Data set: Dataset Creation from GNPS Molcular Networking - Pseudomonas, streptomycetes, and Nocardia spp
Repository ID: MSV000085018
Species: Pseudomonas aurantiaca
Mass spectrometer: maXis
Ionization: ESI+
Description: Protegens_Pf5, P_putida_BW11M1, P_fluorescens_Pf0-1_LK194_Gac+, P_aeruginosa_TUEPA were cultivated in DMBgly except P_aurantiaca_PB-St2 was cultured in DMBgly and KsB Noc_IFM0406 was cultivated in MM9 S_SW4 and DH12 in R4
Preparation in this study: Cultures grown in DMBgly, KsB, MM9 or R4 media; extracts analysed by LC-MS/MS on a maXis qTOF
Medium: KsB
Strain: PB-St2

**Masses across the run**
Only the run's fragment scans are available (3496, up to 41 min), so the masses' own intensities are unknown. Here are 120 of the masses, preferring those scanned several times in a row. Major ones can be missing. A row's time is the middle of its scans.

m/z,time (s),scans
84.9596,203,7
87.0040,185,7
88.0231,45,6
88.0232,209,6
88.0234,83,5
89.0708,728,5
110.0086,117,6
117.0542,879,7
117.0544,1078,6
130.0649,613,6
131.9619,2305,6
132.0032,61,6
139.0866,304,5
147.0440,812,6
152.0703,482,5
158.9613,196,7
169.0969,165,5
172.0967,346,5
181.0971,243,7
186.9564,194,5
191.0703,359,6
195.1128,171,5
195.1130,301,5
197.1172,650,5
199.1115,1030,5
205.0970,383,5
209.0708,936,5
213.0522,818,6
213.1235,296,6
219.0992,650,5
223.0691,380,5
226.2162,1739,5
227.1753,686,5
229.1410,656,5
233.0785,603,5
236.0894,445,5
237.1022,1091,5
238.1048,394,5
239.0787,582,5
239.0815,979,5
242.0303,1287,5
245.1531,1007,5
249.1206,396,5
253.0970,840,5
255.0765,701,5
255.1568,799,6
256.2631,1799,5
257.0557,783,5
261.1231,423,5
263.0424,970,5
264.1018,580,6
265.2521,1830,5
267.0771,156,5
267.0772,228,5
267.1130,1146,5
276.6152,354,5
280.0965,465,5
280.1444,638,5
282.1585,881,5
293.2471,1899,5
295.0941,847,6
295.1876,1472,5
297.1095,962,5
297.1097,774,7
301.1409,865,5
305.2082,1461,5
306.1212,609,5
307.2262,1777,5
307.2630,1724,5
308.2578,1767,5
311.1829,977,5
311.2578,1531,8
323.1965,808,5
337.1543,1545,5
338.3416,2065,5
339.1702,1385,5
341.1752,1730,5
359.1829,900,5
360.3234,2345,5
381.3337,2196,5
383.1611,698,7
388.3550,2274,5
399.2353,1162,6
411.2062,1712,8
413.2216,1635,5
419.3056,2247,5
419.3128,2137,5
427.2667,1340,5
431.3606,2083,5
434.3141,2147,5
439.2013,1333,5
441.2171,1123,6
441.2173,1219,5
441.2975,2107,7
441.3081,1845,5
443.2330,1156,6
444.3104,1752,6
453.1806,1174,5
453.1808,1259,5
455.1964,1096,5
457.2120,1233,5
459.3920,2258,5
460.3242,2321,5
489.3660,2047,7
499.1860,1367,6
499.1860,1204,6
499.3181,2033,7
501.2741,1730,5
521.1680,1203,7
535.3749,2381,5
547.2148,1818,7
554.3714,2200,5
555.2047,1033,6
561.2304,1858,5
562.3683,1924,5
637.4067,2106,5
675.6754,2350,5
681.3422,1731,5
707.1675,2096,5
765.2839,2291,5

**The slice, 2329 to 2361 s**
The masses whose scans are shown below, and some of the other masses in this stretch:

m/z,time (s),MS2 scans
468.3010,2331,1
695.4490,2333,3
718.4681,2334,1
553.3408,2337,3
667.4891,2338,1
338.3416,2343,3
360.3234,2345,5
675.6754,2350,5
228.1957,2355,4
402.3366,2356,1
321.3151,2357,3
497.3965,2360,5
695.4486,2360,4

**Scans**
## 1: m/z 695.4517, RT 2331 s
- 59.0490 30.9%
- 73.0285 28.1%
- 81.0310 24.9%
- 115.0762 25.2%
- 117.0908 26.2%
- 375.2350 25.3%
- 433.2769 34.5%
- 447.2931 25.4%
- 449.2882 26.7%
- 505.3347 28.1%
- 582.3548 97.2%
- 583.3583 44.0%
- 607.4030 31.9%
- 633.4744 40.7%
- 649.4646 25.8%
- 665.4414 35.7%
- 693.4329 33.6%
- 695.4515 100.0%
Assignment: Precursor loses CH2O to 665.4414. Small ions: 115.0762 C6H11O2+, 73.0285 C3H5O2+, 59.0490 C3H7O+.

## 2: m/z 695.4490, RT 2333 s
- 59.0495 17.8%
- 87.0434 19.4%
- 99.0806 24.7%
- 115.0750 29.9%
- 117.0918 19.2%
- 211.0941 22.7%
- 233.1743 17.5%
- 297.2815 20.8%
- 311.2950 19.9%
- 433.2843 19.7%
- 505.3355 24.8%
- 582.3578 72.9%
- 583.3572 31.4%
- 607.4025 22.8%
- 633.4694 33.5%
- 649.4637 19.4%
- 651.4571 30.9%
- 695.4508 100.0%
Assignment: Small ions: 117.0918 C6H13O2+, 99.0806 C6H11O+, 59.0495 C3H7O+.

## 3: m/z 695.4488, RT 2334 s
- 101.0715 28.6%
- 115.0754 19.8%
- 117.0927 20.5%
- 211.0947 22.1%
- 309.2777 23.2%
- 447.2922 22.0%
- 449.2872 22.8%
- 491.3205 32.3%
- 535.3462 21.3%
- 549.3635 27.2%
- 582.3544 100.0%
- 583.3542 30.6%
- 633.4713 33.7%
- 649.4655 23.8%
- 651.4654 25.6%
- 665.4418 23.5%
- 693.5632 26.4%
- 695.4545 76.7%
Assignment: Precursor loses CH2O to 665.4418. Small ions: 115.0754 C6H11O2+, 101.0715 C4H9N2O+.

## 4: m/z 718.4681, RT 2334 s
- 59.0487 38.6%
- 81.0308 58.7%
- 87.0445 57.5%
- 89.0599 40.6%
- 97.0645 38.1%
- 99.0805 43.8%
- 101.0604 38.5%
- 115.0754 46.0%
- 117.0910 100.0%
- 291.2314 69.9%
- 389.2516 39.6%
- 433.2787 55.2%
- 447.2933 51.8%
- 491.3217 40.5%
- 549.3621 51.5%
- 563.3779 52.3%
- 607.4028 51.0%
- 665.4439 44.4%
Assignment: Small ions: 117.0910 C6H13O2+, 115.0754 C6H11O2+, 101.0604 C5H9O2+, 99.0805 C6H11O+, 89.0599 C4H9O2+, 87.0445 C4H7O2+, 59.0487 C3H7O+.

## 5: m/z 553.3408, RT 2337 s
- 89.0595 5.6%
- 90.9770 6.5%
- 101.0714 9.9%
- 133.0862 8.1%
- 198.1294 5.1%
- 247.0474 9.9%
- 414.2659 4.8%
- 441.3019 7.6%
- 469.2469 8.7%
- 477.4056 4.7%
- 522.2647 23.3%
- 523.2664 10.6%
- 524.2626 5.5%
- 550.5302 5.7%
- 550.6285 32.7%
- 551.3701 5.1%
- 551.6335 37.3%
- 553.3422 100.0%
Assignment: Small ions: 133.0862 C6H13O3+, 101.0714 C4H9N2O+, 89.0595 C4H9O2+.

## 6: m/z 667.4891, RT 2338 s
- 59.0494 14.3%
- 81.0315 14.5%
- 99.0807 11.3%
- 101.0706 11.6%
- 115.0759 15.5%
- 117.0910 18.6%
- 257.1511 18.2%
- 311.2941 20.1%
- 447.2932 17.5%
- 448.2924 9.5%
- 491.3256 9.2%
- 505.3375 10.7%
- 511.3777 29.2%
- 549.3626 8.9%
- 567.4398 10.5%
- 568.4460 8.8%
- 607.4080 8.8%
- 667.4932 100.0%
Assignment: Small ions: 117.0910 C6H13O2+, 115.0759 C6H11O2+, 101.0706 C4H9N2O+, 99.0807 C6H11O+, 59.0494 C3H7O+.

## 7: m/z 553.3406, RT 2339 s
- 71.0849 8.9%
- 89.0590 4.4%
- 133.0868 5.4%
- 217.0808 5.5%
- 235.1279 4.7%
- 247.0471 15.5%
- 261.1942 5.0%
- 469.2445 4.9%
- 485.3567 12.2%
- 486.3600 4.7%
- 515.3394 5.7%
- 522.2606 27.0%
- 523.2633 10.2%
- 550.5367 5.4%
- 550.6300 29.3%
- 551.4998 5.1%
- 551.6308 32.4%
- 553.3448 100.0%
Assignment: Small ions: 133.0868 C6H13O3+.

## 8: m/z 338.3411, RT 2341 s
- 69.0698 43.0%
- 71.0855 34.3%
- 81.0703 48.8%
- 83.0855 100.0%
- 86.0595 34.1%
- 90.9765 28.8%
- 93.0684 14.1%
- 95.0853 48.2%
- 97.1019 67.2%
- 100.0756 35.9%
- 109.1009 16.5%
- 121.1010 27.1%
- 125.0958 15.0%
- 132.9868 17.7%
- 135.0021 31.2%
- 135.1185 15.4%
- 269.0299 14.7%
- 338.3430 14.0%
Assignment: Composition C22H44NO+; not identified further.
Fragment ions: 69.0698: C5H9+; 71.0855: C5H11+; 81.0703: C6H9+; 83.0855: C6H11+; 86.0595: C4H8NO+; 95.0853: C7H11+; 97.1019: C7H13+; 100.0756: C5H10NO+; 109.1009: C8H13+; 121.1010: C9H13+; 125.0958: C8H13O+; 338.3430: precursor

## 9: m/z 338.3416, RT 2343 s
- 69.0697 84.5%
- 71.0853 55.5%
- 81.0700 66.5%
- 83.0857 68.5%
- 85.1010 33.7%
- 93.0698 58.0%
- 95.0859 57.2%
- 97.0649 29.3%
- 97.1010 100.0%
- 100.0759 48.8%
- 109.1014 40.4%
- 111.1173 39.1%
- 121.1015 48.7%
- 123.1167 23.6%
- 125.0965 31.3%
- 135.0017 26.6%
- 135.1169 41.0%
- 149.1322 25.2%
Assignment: [M+H]+ of C22H43NO. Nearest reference: FA 22:1 amide; the fit is partial.
Fragment ions: 69.0697: C5H9+; 71.0853: C5H11+; 81.0700: C6H9+; 83.0857: C6H11+; 85.1010: C6H13+; 93.0698: C7H9+; 95.0859: C7H11+; 97.0649: C6H9O+; 97.1010: C7H13+; 100.0759: C5H10NO+; 109.1014: C8H13+; 111.1173: C8H15+; 121.1015: C9H13+; 123.1167: C9H15+; 125.0965: C8H13O+; 135.1169: C10H15+; 149.1322: C11H17+

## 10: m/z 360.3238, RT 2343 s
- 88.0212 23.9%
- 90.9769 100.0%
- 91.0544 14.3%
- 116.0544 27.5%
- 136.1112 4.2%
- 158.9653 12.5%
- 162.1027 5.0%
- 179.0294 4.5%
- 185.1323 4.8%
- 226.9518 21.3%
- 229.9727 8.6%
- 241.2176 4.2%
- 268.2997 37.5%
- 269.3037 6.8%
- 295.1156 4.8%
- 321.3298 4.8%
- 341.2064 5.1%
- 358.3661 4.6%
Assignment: Comes out with scan 9, and the two masses fit one molecule, C22H43NO, as [M+H]+ there and [M+Na]+ here. So this ion is probably C22H43NNaO+.

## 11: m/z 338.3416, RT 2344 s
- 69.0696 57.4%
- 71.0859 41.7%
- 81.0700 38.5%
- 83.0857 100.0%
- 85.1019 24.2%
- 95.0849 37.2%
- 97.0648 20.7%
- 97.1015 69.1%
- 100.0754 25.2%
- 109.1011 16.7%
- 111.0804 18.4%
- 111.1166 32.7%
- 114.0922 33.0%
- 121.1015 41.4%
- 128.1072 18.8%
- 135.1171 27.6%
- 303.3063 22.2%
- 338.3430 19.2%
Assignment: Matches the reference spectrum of FA 22:1 amide: C22H43NO, ion [M+H]+.
Fragment ions: 69.0696: C5H9+; 71.0859: C5H11+; 81.0700: C6H9+; 83.0857: C6H11+; 85.1019: C6H13+; 95.0849: C7H11+; 97.0648: C6H9O+; 97.1015: C7H13+; 100.0754: C5H10NO+; 109.1011: C8H13+; 111.0804: C7H11O+; 111.1166: C8H15+; 114.0922: C6H12NO+; 121.1015: C9H13+; 128.1072: C7H14NO+; 135.1171: C10H15+; 303.3063: C22H39+; 338.3430: precursor

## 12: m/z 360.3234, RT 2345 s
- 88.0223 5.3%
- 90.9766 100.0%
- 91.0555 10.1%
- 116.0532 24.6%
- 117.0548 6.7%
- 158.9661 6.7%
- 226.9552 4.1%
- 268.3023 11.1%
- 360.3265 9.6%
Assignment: Appears at about the same time as scan 11, and the two masses fit one molecule, C22H43NO, as [M+H]+ there and [M+Na]+ here. So this ion is probably C22H43NNaO+.

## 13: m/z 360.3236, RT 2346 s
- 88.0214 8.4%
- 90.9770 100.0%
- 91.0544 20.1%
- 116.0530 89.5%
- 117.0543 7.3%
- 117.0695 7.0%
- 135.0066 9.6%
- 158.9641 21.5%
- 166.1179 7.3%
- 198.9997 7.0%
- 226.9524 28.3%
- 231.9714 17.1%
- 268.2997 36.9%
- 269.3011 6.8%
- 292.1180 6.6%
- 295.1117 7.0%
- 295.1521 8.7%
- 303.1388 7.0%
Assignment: Appears at about the same time as scan 11, and the two masses fit one molecule, C22H43NO, as [M+H]+ there and [M+Na]+ here. The ion is then C22H43NNaO+.

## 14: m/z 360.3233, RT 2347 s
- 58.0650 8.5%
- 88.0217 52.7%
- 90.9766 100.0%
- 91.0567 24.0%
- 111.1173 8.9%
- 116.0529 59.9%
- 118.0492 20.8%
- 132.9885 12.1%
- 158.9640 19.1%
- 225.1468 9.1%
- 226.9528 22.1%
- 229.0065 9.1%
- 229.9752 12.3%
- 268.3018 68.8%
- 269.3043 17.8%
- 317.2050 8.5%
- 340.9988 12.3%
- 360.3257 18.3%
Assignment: Appears at about the same time as scan 11, and the two masses fit one molecule, C22H43NO, as [M+H]+ there and [M+Na]+ here. The ion is then C22H43NNaO+.

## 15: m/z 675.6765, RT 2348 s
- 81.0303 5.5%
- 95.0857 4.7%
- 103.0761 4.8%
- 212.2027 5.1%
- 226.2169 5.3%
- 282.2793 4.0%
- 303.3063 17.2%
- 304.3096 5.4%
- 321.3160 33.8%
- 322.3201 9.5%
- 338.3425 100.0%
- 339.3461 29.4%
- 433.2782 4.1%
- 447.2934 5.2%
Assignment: Composition C44H87N2O2+; not identified further.
Fragment ions: 95.0857: C7H11+; 103.0761: C5H11O2+; 226.2169: C14H28NO+; 282.2793: C18H36NO+; 303.3063: C22H39+; 321.3160: C22H41O+; 338.3425: C22H44NO+

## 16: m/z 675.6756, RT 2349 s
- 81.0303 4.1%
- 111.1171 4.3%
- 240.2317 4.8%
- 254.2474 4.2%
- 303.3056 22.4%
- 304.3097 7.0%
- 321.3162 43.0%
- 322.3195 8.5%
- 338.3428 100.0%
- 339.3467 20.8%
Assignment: Composition C44H87N2O2+; not identified further.
Fragment ions: 111.1171: C8H15+; 254.2474: C16H32NO+; 303.3056: C22H39+; 321.3162: C22H41O+; 338.3428: C22H44NO+

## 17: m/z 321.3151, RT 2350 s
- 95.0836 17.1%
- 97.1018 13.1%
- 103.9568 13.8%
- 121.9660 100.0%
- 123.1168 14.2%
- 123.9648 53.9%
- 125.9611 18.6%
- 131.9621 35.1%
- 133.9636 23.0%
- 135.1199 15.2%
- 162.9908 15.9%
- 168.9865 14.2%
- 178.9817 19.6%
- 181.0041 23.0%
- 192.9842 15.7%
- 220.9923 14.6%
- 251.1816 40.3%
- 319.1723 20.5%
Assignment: Ion formula probably C22H41O+. This scan alone may not settle the call. Much of the strong signal is not assigned to this ion.

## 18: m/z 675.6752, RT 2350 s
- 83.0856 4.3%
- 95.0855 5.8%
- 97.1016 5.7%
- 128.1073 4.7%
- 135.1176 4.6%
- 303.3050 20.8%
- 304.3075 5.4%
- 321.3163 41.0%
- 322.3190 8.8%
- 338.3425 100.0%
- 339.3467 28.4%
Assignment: Composition C44H87N2O2+; not identified further.
Fragment ions: 83.0856: C6H11+; 95.0855: C7H11+; 97.1016: C7H13+; 128.1073: C7H14NO+; 135.1176: C10H15+; 303.3050: C22H39+; 321.3163: C22H41O+; 338.3425: C22H44NO+

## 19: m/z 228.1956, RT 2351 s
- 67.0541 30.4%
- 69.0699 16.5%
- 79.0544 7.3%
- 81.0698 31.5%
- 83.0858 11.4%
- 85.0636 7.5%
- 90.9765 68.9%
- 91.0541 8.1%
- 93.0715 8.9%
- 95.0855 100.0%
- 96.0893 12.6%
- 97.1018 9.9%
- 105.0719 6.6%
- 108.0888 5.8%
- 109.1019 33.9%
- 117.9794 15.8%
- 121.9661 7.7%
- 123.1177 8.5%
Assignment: Composition C13H26NO2+; not identified further.
Fragment ions: 67.0541: C5H7+; 69.0699: C5H9+; 79.0544: C6H7+; 81.0698: C6H9+; 83.0858: C6H11+; 91.0541: C7H7+; 95.0855: C7H11+; 97.1018: C7H13+; 109.1019: C8H13+; 123.1177: C9H15+

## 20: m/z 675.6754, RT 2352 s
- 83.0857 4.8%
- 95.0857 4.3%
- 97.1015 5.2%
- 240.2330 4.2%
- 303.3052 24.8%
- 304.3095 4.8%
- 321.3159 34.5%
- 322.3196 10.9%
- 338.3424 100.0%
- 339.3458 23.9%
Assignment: Composition C44H87N2O2+; not identified further.
Fragment ions: 83.0857: C6H11+; 95.0857: C7H11+; 97.1015: C7H13+; 240.2330: C15H30NO+; 303.3052: C22H39+; 321.3159: C22H41O+; 338.3424: C22H44NO+

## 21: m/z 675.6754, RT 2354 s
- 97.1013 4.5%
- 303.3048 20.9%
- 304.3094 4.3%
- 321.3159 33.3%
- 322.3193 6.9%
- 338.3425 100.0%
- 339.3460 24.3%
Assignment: Composition C44H87N2O2+; not identified further. Likely class: Fatty Acyls.
Fragment ions: 97.1013: C7H13+; 303.3048: C22H39+; 321.3159: C22H41O+; 338.3425: C22H44NO+

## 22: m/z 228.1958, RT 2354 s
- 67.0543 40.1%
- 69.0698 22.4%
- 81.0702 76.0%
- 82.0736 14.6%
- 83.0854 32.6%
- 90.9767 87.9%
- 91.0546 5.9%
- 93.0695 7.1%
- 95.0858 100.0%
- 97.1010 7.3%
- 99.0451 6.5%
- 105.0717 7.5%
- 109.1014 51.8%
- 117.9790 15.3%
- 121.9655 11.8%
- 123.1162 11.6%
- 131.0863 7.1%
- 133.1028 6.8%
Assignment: Composition C13H26NO2+; not identified further.
Fragment ions: 67.0543: C5H7+; 69.0698: C5H9+; 81.0702: C6H9+; 83.0854: C6H11+; 91.0546: C7H7+; 93.0695: C7H9+; 95.0858: C7H11+; 97.1010: C7H13+; 99.0451: C5H7O2+; 109.1014: C8H13+; 123.1162: C9H15+

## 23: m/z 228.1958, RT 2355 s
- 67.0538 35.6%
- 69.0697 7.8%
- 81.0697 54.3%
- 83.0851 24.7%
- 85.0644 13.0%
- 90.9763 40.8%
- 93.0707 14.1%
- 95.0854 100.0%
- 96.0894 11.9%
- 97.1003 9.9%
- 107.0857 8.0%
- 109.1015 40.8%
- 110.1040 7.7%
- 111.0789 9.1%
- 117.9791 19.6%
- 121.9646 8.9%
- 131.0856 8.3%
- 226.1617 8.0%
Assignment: Composition C13H26NO2+; not identified further.
Fragment ions: 67.0538: C5H7+; 69.0697: C5H9+; 81.0697: C6H9+; 83.0851: C6H11+; 85.0644: C5H9O+; 93.0707: C7H9+; 95.0854: C7H11+; 107.0857: C8H11+; 109.1015: C8H13+

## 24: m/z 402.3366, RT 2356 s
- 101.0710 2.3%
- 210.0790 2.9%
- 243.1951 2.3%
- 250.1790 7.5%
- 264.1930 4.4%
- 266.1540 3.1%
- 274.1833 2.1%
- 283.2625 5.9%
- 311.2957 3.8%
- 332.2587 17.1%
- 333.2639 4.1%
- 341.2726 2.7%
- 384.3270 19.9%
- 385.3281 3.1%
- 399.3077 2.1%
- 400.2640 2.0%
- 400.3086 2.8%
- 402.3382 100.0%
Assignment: Ion formula probably C26H44NO2+.
Fragment ions: 311.2957: C20H39O2+; 332.2587: C21H34NO2+; 341.2726: C23H35NO+•; 384.3270: C26H42NO+; 402.3382: precursor

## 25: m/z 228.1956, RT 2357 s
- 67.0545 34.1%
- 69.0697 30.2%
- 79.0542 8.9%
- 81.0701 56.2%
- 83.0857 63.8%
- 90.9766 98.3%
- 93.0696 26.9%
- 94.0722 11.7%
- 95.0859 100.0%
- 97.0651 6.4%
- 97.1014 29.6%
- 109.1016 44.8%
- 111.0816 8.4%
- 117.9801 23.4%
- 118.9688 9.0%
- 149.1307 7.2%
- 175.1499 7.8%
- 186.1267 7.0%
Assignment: Composition C13H26NO2+; not identified further.
Fragment ions: 67.0545: C5H7+; 69.0697: C5H9+; 79.0542: C6H7+; 81.0701: C6H9+; 83.0857: C6H11+; 93.0696: C7H9+; 95.0859: C7H11+; 97.0651: C6H9O+; 97.1014: C7H13+; 109.1016: C8H13+; 111.0816: C7H11O+

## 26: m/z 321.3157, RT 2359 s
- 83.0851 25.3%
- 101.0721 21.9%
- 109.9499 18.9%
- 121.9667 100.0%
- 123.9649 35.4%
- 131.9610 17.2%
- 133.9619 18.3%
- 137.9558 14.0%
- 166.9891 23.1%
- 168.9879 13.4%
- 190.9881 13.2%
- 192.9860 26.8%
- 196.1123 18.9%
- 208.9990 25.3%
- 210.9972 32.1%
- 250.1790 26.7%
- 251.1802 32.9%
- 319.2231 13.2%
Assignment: Ion formula probably C22H41O+. This scan alone may not settle the call. Much of the strong signal is not assigned to this ion.

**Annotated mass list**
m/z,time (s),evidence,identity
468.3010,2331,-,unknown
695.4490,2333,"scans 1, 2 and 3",unknown
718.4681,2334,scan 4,unknown
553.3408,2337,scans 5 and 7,unknown
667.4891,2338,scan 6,unknown
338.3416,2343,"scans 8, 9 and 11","putatively FA 22:1 amide, C22H43NO [M+H]+, usually a lab contaminant"
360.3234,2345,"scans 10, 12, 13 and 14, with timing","probably [M+Na]+ of the molecule that gives 338.3416 (putatively FA 22:1 amide), usually a lab contaminant"
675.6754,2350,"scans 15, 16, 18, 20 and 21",C44H87N2O2+
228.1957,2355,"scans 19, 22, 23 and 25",C13H26NO2+
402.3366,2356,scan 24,tentatively C26H44NO2+
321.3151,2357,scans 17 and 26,tentatively C22H41O+ (the spectrum may be mixed)
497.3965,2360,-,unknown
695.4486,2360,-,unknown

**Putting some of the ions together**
- At 2343 s, 2 masses probably come from one molecule, putatively FA 22:1 amide (C22H43NO), usually a lab contaminant: 338.3416 [M+H]+ and 360.3234 [M+Na]+.